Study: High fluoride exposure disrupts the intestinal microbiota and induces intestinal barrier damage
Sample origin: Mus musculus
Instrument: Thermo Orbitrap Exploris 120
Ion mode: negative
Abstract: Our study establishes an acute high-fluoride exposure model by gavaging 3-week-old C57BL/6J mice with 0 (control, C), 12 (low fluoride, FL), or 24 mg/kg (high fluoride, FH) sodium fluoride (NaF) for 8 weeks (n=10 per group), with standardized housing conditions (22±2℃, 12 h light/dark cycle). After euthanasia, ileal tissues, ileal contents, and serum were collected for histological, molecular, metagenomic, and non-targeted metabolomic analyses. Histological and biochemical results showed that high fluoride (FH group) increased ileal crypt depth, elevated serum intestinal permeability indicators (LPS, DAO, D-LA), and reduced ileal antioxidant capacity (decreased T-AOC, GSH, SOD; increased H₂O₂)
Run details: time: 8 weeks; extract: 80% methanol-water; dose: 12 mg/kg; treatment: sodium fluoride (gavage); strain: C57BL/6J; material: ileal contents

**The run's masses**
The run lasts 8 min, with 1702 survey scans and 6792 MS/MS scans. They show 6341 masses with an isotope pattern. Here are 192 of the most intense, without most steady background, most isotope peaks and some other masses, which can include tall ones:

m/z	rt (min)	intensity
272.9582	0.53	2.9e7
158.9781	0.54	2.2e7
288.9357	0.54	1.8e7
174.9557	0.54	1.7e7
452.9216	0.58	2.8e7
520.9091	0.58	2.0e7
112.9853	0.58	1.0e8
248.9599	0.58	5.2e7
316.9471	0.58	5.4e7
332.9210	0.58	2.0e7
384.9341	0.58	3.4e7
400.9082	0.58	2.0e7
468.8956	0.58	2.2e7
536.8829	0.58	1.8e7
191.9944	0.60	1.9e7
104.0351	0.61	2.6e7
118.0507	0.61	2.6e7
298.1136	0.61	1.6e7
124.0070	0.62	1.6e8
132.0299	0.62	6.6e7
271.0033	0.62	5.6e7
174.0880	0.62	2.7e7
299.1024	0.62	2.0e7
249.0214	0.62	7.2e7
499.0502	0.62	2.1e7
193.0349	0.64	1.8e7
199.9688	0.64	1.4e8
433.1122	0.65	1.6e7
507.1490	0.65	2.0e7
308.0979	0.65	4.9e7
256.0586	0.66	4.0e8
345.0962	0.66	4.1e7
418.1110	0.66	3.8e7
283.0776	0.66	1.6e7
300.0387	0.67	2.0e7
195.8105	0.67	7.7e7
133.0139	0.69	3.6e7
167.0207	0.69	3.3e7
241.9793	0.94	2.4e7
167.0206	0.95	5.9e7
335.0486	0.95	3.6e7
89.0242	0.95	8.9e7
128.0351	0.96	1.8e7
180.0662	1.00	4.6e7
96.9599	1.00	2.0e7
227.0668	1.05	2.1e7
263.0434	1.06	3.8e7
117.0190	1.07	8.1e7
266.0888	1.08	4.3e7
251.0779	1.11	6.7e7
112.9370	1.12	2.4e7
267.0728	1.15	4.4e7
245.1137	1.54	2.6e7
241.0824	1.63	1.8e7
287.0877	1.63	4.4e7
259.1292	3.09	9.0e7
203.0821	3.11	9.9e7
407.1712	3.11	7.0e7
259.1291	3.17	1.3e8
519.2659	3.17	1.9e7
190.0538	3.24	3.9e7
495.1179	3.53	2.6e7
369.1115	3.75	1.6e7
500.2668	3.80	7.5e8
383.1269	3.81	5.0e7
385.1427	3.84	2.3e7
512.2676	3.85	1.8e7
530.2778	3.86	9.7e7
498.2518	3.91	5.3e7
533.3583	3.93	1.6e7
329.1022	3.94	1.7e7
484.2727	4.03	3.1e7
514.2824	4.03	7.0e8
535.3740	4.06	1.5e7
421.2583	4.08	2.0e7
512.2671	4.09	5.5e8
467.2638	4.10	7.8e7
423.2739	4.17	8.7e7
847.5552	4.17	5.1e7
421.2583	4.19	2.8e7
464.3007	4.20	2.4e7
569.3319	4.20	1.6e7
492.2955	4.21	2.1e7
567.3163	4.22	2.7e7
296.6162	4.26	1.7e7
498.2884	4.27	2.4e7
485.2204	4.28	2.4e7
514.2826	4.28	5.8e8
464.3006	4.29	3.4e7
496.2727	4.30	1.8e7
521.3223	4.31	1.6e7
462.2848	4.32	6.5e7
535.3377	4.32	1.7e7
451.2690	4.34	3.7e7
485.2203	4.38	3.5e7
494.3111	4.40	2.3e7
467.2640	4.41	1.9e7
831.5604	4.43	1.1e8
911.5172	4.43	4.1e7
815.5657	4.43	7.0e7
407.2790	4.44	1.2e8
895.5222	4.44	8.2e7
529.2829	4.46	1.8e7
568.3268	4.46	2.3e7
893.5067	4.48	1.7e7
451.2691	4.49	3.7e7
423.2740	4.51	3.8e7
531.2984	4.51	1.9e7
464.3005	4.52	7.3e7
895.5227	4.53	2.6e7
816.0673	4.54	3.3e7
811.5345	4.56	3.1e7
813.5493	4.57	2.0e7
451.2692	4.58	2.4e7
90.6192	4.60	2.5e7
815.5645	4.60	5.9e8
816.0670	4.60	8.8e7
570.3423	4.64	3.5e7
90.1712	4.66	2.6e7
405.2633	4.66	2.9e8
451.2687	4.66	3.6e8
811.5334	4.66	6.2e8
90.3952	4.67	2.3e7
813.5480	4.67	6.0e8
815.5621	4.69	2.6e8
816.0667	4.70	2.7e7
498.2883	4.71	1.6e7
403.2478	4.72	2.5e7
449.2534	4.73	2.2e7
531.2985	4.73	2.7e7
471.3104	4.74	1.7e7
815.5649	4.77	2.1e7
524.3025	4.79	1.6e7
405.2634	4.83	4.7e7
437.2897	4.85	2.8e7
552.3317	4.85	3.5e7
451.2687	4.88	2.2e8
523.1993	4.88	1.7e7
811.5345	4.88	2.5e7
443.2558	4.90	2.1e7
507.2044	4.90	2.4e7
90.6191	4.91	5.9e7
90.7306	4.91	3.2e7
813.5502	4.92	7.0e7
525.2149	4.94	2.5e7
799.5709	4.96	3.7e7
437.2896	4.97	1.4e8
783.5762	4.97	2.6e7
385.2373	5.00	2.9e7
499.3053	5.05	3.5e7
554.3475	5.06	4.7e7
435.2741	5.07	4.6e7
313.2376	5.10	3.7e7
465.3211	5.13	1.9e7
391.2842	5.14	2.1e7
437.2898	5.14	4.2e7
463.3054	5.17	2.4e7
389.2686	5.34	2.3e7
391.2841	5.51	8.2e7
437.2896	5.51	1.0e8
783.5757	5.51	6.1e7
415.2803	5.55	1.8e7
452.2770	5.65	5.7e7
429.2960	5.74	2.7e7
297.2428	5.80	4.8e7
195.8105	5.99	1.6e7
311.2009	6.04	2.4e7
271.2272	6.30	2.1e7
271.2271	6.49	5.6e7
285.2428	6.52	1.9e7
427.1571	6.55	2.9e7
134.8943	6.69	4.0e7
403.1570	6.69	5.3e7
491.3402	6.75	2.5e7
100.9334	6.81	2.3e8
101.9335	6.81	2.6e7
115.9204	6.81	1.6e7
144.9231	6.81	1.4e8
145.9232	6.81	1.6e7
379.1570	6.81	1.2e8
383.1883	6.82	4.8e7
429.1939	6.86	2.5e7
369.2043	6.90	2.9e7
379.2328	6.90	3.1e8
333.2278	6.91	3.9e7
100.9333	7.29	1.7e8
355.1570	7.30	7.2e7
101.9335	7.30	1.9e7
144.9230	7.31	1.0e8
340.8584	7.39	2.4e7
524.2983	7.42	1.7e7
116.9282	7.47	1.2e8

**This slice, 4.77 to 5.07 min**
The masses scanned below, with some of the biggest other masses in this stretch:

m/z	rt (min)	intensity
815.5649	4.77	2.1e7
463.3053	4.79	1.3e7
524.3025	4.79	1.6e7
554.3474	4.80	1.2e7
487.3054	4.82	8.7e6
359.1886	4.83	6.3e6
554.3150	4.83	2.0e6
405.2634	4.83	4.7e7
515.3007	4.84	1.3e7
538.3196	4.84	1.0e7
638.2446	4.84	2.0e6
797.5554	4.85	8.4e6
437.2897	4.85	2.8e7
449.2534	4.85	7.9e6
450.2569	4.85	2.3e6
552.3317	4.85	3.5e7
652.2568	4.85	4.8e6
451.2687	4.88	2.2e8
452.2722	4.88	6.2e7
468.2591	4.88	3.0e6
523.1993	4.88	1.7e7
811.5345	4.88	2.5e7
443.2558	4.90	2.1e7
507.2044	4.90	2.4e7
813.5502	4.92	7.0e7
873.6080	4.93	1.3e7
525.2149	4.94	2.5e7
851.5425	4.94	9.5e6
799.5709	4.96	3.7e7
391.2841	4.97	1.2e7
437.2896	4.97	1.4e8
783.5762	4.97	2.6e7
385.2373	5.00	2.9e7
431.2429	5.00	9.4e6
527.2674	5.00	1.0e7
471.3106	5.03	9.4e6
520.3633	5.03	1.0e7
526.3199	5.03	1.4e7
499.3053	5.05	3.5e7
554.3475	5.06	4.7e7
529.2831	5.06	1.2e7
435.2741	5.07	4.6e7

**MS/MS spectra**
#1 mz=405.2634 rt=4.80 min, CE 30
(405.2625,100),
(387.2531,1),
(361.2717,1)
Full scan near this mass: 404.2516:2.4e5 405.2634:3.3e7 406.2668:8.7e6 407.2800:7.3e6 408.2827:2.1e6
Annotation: Likely formula C24H38O5 ([M-H]-, ion C24H37O5-). (p = 0.91).
Annotated peaks:
- m/z 387.2531 C24H35O4- loss of H2O
- m/z 405.2625 C24H37O5- precursor

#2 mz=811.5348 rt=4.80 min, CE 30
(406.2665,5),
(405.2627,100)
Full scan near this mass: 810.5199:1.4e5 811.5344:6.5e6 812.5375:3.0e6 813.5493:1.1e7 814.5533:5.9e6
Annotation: Composition C48H75O10-; not identified further. (p = 0.98). Likely class: Steroids and steroid derivatives.
Annotated peaks:
- m/z 405.2627 C24H37O5-

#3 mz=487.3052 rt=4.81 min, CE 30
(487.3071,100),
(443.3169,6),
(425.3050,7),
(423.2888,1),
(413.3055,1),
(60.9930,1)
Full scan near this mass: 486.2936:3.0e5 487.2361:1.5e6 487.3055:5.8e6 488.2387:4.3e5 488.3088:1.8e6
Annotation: Composition C29H43O6-; not identified further. (p = 0.99).
Annotated peaks:
- m/z 60.9930 CHO3-
- m/z 413.3055 C27H41O3- loss of C2H2O3
- m/z 423.2888 C28H39O3- loss of CH2O2 + H2O
- m/z 425.3050 C28H41O3- loss of CH2O3
- m/z 443.3169 C28H43O4- loss of CO2
- m/z 487.3071 C29H43O6- precursor

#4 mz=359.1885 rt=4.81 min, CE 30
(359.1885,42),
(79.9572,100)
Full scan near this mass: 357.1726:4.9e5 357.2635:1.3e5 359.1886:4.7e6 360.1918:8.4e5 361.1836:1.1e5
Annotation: Best ion formula, uncertain: C18H31O5S-. (p = 0.67).
Chance of each structure for C18H32O5S [M-H]-:
- 0.18 12-sulfooctadeca-9,12-dienoic acid, CCCCCC=C(CC=CCCCCCCCC(=O)O)S(=O)(=O)O
- 0.05 2-sulfooctadeca-9,12-dienoic acid, CCCCCC=CCC=CCCCCCCC(C(=O)O)S(=O)(=O)O
- 0.77 not listed

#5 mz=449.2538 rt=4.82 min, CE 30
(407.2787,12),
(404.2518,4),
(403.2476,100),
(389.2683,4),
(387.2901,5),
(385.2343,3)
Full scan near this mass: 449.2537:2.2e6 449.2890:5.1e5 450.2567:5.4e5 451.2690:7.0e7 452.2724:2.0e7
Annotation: Composition C25H37O7-; not identified further. (p = 0.95). Likely class: Steroids and steroid derivatives.
Annotated peaks:
- m/z 403.2476 C24H35O5- loss of CH2O2

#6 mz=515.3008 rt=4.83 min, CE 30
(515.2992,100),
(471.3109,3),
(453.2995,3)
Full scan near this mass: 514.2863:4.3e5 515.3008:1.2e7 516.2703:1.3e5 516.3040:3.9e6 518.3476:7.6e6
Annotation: Best ion formula, uncertain: C30H43O7-. (p = 0.67).
Annotated peaks:
- m/z 453.2995 C29H41O4- loss of CH2O3
- m/z 471.3109 C29H43O5- loss of CO2
- m/z 515.2992 C30H43O7- precursor

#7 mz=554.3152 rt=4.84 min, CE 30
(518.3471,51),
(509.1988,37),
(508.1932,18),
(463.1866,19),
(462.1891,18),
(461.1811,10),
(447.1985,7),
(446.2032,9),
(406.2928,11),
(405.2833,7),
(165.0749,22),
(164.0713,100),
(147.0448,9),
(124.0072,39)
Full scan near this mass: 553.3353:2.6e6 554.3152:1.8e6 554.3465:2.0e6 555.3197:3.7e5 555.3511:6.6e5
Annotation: Best ion formula, uncertain: C29H48NO7S-. This scan alone may not settle the call. The spectrum may be mixed.

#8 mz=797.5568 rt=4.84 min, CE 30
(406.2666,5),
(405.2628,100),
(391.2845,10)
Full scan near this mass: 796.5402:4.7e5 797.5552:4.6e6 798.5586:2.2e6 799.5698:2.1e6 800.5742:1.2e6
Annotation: Best ion formula, uncertain: C48H77O9-. (p = 0.54).
Annotated peaks:
- m/z 391.2845 C24H39O4-
- m/z 405.2628 C24H37O5-

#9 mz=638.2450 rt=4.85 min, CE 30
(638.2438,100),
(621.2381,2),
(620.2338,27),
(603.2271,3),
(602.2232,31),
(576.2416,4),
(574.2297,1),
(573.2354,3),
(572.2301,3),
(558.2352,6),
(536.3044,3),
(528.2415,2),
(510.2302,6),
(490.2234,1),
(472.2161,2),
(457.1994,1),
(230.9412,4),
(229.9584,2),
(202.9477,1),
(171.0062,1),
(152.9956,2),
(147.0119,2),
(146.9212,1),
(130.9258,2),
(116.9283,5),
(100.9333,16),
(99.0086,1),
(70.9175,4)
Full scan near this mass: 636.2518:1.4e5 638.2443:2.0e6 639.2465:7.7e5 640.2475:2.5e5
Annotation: Precursor loses H2O to 620.2338, 2 H2O to 602.2232.

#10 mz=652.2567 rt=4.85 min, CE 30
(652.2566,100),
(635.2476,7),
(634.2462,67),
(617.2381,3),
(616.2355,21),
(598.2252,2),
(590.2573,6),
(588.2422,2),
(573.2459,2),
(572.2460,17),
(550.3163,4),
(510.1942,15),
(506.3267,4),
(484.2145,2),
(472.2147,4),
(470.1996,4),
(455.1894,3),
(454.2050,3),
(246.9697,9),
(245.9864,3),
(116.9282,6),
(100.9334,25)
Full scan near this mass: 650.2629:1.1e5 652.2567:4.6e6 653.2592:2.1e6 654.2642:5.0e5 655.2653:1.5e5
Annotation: Precursor loses H2O to 634.2462, 2 H2O to 616.2355.

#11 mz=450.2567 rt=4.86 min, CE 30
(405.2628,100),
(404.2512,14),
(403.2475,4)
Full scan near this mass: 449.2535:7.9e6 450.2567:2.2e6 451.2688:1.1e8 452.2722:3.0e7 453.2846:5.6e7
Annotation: Composition C25H37O7-; not identified further. (p = 0.96) Likely class: Steroids and steroid derivatives. What was isolated is the M+1 isotope of that ion.

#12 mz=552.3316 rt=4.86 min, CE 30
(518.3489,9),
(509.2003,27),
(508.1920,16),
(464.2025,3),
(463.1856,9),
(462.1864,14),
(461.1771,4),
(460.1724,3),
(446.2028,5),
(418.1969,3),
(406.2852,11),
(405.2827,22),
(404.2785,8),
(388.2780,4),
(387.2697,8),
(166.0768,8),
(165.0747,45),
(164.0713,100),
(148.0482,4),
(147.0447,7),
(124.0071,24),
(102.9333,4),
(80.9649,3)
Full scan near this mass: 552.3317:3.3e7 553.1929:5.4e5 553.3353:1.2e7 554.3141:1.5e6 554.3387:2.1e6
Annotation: Best ion formula, uncertain: C33H46NO6-.

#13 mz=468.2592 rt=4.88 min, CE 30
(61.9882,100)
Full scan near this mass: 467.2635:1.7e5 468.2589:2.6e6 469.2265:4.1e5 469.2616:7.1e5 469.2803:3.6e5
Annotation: Candidate ion formulas, none certain: C24H38NO8-, score 0.79.

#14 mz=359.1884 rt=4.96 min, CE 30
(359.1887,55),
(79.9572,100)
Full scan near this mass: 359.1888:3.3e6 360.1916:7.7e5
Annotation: Best ion formula, uncertain: C18H31O5S-. (p = 0.67).
Chance of each structure for C18H32O5S [M-H]-:
- 0.18 12-sulfooctadeca-9,12-dienoic acid, CCCCCC=C(CC=CCCCCCCCC(=O)O)S(=O)(=O)O
- 0.05 2-sulfooctadeca-9,12-dienoic acid, CCCCCC=CCC=CCCCCCCC(C(=O)O)S(=O)(=O)O
- 0.77 not listed

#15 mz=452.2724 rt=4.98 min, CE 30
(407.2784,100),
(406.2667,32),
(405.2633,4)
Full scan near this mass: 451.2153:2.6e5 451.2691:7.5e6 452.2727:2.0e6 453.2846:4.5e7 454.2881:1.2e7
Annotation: Composition C25H39O7-; not identified further. (p = 0.98) Likely class: Steroids and steroid derivatives. What was isolated is the M+1 isotope of that ion.

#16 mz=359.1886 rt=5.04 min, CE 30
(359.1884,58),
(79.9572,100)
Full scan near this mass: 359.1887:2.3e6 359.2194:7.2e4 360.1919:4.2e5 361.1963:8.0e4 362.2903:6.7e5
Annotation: Best ion formula, uncertain: C18H31O5S-. (p = 0.67).
Chance of each structure for C18H32O5S [M-H]-:
- 0.18 12-sulfooctadeca-9,12-dienoic acid, CCCCCC=C(CC=CCCCCCCCC(=O)O)S(=O)(=O)O
- 0.05 2-sulfooctadeca-9,12-dienoic acid, CCCCCC=CCC=CCCCCCCC(C(=O)O)S(=O)(=O)O
- 0.77 not listed

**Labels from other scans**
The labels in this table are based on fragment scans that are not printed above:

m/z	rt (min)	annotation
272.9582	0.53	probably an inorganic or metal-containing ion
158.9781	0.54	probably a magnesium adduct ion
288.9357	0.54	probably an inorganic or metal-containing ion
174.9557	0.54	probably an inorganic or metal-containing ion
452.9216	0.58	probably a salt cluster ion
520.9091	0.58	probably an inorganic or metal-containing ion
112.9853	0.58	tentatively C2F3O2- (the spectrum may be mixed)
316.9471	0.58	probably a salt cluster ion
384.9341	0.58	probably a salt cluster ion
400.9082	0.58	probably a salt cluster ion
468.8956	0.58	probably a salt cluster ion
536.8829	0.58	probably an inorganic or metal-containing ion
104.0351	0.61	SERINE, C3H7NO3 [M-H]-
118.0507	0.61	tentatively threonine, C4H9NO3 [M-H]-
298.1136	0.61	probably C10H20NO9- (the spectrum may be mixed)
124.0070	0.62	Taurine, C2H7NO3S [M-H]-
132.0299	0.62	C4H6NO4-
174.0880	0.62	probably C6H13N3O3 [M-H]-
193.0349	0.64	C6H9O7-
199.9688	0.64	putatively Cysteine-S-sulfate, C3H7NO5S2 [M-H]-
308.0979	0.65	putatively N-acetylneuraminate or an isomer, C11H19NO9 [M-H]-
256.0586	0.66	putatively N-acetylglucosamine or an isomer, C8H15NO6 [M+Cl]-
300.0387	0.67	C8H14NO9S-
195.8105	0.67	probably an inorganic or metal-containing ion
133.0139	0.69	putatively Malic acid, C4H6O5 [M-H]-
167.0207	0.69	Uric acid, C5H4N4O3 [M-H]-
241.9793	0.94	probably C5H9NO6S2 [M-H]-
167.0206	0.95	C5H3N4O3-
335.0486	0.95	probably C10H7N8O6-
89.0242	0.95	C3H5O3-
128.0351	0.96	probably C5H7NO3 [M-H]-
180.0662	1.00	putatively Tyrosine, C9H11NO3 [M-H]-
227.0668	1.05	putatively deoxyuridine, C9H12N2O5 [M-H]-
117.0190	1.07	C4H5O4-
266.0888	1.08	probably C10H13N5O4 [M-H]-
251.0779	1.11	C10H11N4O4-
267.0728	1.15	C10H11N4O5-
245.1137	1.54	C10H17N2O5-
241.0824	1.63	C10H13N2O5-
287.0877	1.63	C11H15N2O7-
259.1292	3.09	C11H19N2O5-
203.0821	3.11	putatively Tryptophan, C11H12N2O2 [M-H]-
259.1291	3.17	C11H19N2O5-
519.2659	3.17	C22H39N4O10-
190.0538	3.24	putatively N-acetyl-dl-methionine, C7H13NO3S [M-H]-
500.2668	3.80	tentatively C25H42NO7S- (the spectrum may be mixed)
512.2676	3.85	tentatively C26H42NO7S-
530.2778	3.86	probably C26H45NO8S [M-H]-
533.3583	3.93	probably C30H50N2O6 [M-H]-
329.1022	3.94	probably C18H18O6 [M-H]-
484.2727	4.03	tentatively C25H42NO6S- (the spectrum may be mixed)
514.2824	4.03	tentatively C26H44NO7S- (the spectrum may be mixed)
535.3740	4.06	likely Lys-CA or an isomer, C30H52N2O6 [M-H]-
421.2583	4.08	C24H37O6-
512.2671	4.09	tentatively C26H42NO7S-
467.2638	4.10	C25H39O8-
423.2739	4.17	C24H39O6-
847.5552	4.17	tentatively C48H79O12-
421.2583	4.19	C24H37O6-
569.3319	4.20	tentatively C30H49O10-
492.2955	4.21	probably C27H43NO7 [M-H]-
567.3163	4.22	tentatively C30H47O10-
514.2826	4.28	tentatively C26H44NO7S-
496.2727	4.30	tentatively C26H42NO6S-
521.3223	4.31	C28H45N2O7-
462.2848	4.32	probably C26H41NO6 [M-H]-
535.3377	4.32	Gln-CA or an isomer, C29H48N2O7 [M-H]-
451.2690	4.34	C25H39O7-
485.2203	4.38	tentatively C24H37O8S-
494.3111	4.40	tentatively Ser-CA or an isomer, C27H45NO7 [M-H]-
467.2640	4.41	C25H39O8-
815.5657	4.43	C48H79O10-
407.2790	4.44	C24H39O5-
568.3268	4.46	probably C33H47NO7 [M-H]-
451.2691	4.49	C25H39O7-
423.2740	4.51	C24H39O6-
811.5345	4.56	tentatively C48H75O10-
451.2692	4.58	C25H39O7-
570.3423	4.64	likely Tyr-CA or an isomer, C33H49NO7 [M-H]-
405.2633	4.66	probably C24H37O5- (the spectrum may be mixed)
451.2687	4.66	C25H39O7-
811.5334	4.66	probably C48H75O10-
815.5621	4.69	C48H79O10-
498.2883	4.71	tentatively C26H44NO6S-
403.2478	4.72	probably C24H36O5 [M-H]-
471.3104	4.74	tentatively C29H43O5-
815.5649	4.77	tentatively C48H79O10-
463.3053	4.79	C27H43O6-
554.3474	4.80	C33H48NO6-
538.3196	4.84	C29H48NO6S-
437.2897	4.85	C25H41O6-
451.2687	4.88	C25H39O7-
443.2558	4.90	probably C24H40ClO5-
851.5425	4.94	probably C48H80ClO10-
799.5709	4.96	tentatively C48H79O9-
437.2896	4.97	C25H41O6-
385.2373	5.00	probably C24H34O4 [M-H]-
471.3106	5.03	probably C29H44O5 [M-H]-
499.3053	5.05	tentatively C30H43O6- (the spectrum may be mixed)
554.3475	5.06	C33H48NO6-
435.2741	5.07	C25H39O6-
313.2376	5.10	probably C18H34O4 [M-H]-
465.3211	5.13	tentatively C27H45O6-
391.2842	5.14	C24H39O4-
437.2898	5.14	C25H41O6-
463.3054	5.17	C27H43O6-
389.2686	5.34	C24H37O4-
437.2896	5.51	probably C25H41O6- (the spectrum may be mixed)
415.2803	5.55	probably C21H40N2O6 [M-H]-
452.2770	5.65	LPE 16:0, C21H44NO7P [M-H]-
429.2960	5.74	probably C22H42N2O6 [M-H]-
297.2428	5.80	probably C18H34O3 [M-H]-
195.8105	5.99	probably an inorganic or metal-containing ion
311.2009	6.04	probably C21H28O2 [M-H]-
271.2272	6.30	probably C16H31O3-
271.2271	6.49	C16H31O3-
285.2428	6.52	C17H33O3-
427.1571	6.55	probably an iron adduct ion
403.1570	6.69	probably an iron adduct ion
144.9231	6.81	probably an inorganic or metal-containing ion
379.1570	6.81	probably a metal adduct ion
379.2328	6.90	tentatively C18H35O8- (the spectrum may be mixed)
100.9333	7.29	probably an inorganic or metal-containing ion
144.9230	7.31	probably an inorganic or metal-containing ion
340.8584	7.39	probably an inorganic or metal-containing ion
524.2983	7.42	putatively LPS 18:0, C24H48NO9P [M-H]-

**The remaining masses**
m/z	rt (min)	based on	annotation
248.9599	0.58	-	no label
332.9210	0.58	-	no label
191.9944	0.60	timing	probably [M-H+HCOONa]- of the molecule that gives 124.0070 (Taurine)
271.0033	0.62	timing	probably [2M+Na-2H]- of the molecule that gives 124.0070 (Taurine)
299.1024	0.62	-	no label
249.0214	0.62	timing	probably [2M-H]- of the molecule that gives 124.0070 (Taurine)
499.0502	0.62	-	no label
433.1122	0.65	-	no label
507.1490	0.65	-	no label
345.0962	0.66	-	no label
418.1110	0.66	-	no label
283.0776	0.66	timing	probably [M+NO3]- of the molecule that gives 256.0586 (putatively N-acetylglucosamine or an isomer)
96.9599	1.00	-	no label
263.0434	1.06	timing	probably [M+Cl]- of the molecule that gives 227.0668 (putatively deoxyuridine)
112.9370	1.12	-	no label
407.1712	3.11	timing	probably [2M-H]- of the molecule that gives 203.0821 (putatively Tryptophan)
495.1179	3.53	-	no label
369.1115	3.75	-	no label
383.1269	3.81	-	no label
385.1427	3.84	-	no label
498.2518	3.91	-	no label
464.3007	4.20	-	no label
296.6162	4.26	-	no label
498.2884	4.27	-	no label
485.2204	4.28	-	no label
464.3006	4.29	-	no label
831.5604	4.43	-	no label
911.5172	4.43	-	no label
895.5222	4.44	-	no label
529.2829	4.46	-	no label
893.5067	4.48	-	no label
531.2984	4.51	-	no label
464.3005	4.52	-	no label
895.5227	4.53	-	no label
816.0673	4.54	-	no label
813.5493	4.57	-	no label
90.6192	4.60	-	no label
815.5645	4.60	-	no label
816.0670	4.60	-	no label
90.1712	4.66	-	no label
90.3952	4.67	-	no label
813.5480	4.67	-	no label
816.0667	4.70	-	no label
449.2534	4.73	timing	probably [M+HCOO]- of the molecule that gives 403.2478 (C24H36O5)
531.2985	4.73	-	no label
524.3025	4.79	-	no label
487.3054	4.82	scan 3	C29H43O6-
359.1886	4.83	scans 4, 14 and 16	tentatively C18H31O5S-
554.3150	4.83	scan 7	tentatively C29H48NO7S- (the spectrum may be mixed)
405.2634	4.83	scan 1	probably C24H38O5 [M-H]-
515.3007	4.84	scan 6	tentatively C30H43O7-
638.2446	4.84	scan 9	no label
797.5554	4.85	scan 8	tentatively C48H77O9-
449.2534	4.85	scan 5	C25H37O7-
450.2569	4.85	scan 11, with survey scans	probably an isotope peak of 449.2534
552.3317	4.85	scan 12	tentatively C33H46NO6-
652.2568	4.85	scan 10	no label
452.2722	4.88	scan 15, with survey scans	probably an isotope peak of 451.2687
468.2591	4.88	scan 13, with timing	probably [M+NO3]- of the molecule that gives 451.2687 (C24H38O5)
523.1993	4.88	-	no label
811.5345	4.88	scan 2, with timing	probably [2M-H]- of the molecule that gives 451.2687 (C24H38O5)
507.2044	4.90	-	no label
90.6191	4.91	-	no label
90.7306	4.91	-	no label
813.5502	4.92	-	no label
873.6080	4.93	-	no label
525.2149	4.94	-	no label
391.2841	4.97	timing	probably [M-H]- of the molecule that gives 437.2896 (C24H40O4)
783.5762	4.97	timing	probably [2M-H]- of the molecule that gives 437.2896 (C24H40O4)
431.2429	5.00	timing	probably [M+HCOO]- of the molecule that gives 385.2373 (C24H34O4)
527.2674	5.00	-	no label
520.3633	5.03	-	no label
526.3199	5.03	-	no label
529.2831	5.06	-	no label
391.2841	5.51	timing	probably [M-H]- of the molecule that gives 437.2896 (C24H40O4)
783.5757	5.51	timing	probably [2M-H]- of the molecule that gives 437.2896 (C24H40O4)
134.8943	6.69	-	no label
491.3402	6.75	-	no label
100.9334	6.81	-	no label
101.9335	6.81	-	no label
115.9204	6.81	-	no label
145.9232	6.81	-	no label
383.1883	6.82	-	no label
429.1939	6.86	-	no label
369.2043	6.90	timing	probably [M+Cl]- of the molecule that gives 379.2328 (tentatively C17H34O6)
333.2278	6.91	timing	probably [M-H]- of the molecule that gives 379.2328 (tentatively C17H34O6)
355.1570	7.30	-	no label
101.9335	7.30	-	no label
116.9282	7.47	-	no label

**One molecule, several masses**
- At 0.62 min, 4 masses probably come from one molecule, Taurine (C2H7NO3S): 124.0070 [M-H]-, 191.9944 [M-H+HCOONa]-, 249.0214 [2M-H]- and 271.0033 [2M+Na-2H]-.
- At 0.66 min, 2 masses probably come from one molecule, putatively N-acetylglucosamine or an isomer (C8H15NO6): 256.0586 [M+Cl]- and 283.0776 [M+NO3]-.
- At 1.05 min, 2 masses probably come from one molecule, putatively deoxyuridine (C9H12N2O5): 227.0668 [M-H]- and 263.0434 [M+Cl]-.
- At 3.11 min, 2 masses probably come from one molecule, putatively Tryptophan (C11H12N2O2): 203.0821 [M-H]- and 407.1712 [2M-H]-.
- At 4.72 min, 2 masses probably come from one molecule, C24H36O5: 403.2478 [M-H]- and 449.2534 [M+HCOO]-.
- At 4.88 min, 3 masses probably come from one molecule, C24H38O5: 451.2687 [M+HCOO]-, 468.2591 [M+NO3]- and 811.5345 [2M-H]-.
- At 4.97 min, 3 masses probably come from one molecule, C24H40O4: 437.2896 [M+HCOO]-, 391.2841 [M-H]- and 783.5762 [2M-H]-.
- At 5.00 min, 2 masses probably come from one molecule, C24H34O4: 385.2373 [M-H]- and 431.2429 [M+HCOO]-.
- At 5.51 min, 3 masses probably come from one molecule, C24H40O4: 437.2896 [M+HCOO]-, 391.2841 [M-H]- and 783.5757 [2M-H]-.
- At 6.90 min, 3 masses probably come from one molecule, C17H34O6: 379.2328 [M+HCOO]-, 333.2278 [M-H]- and 369.2043 [M+Cl]-.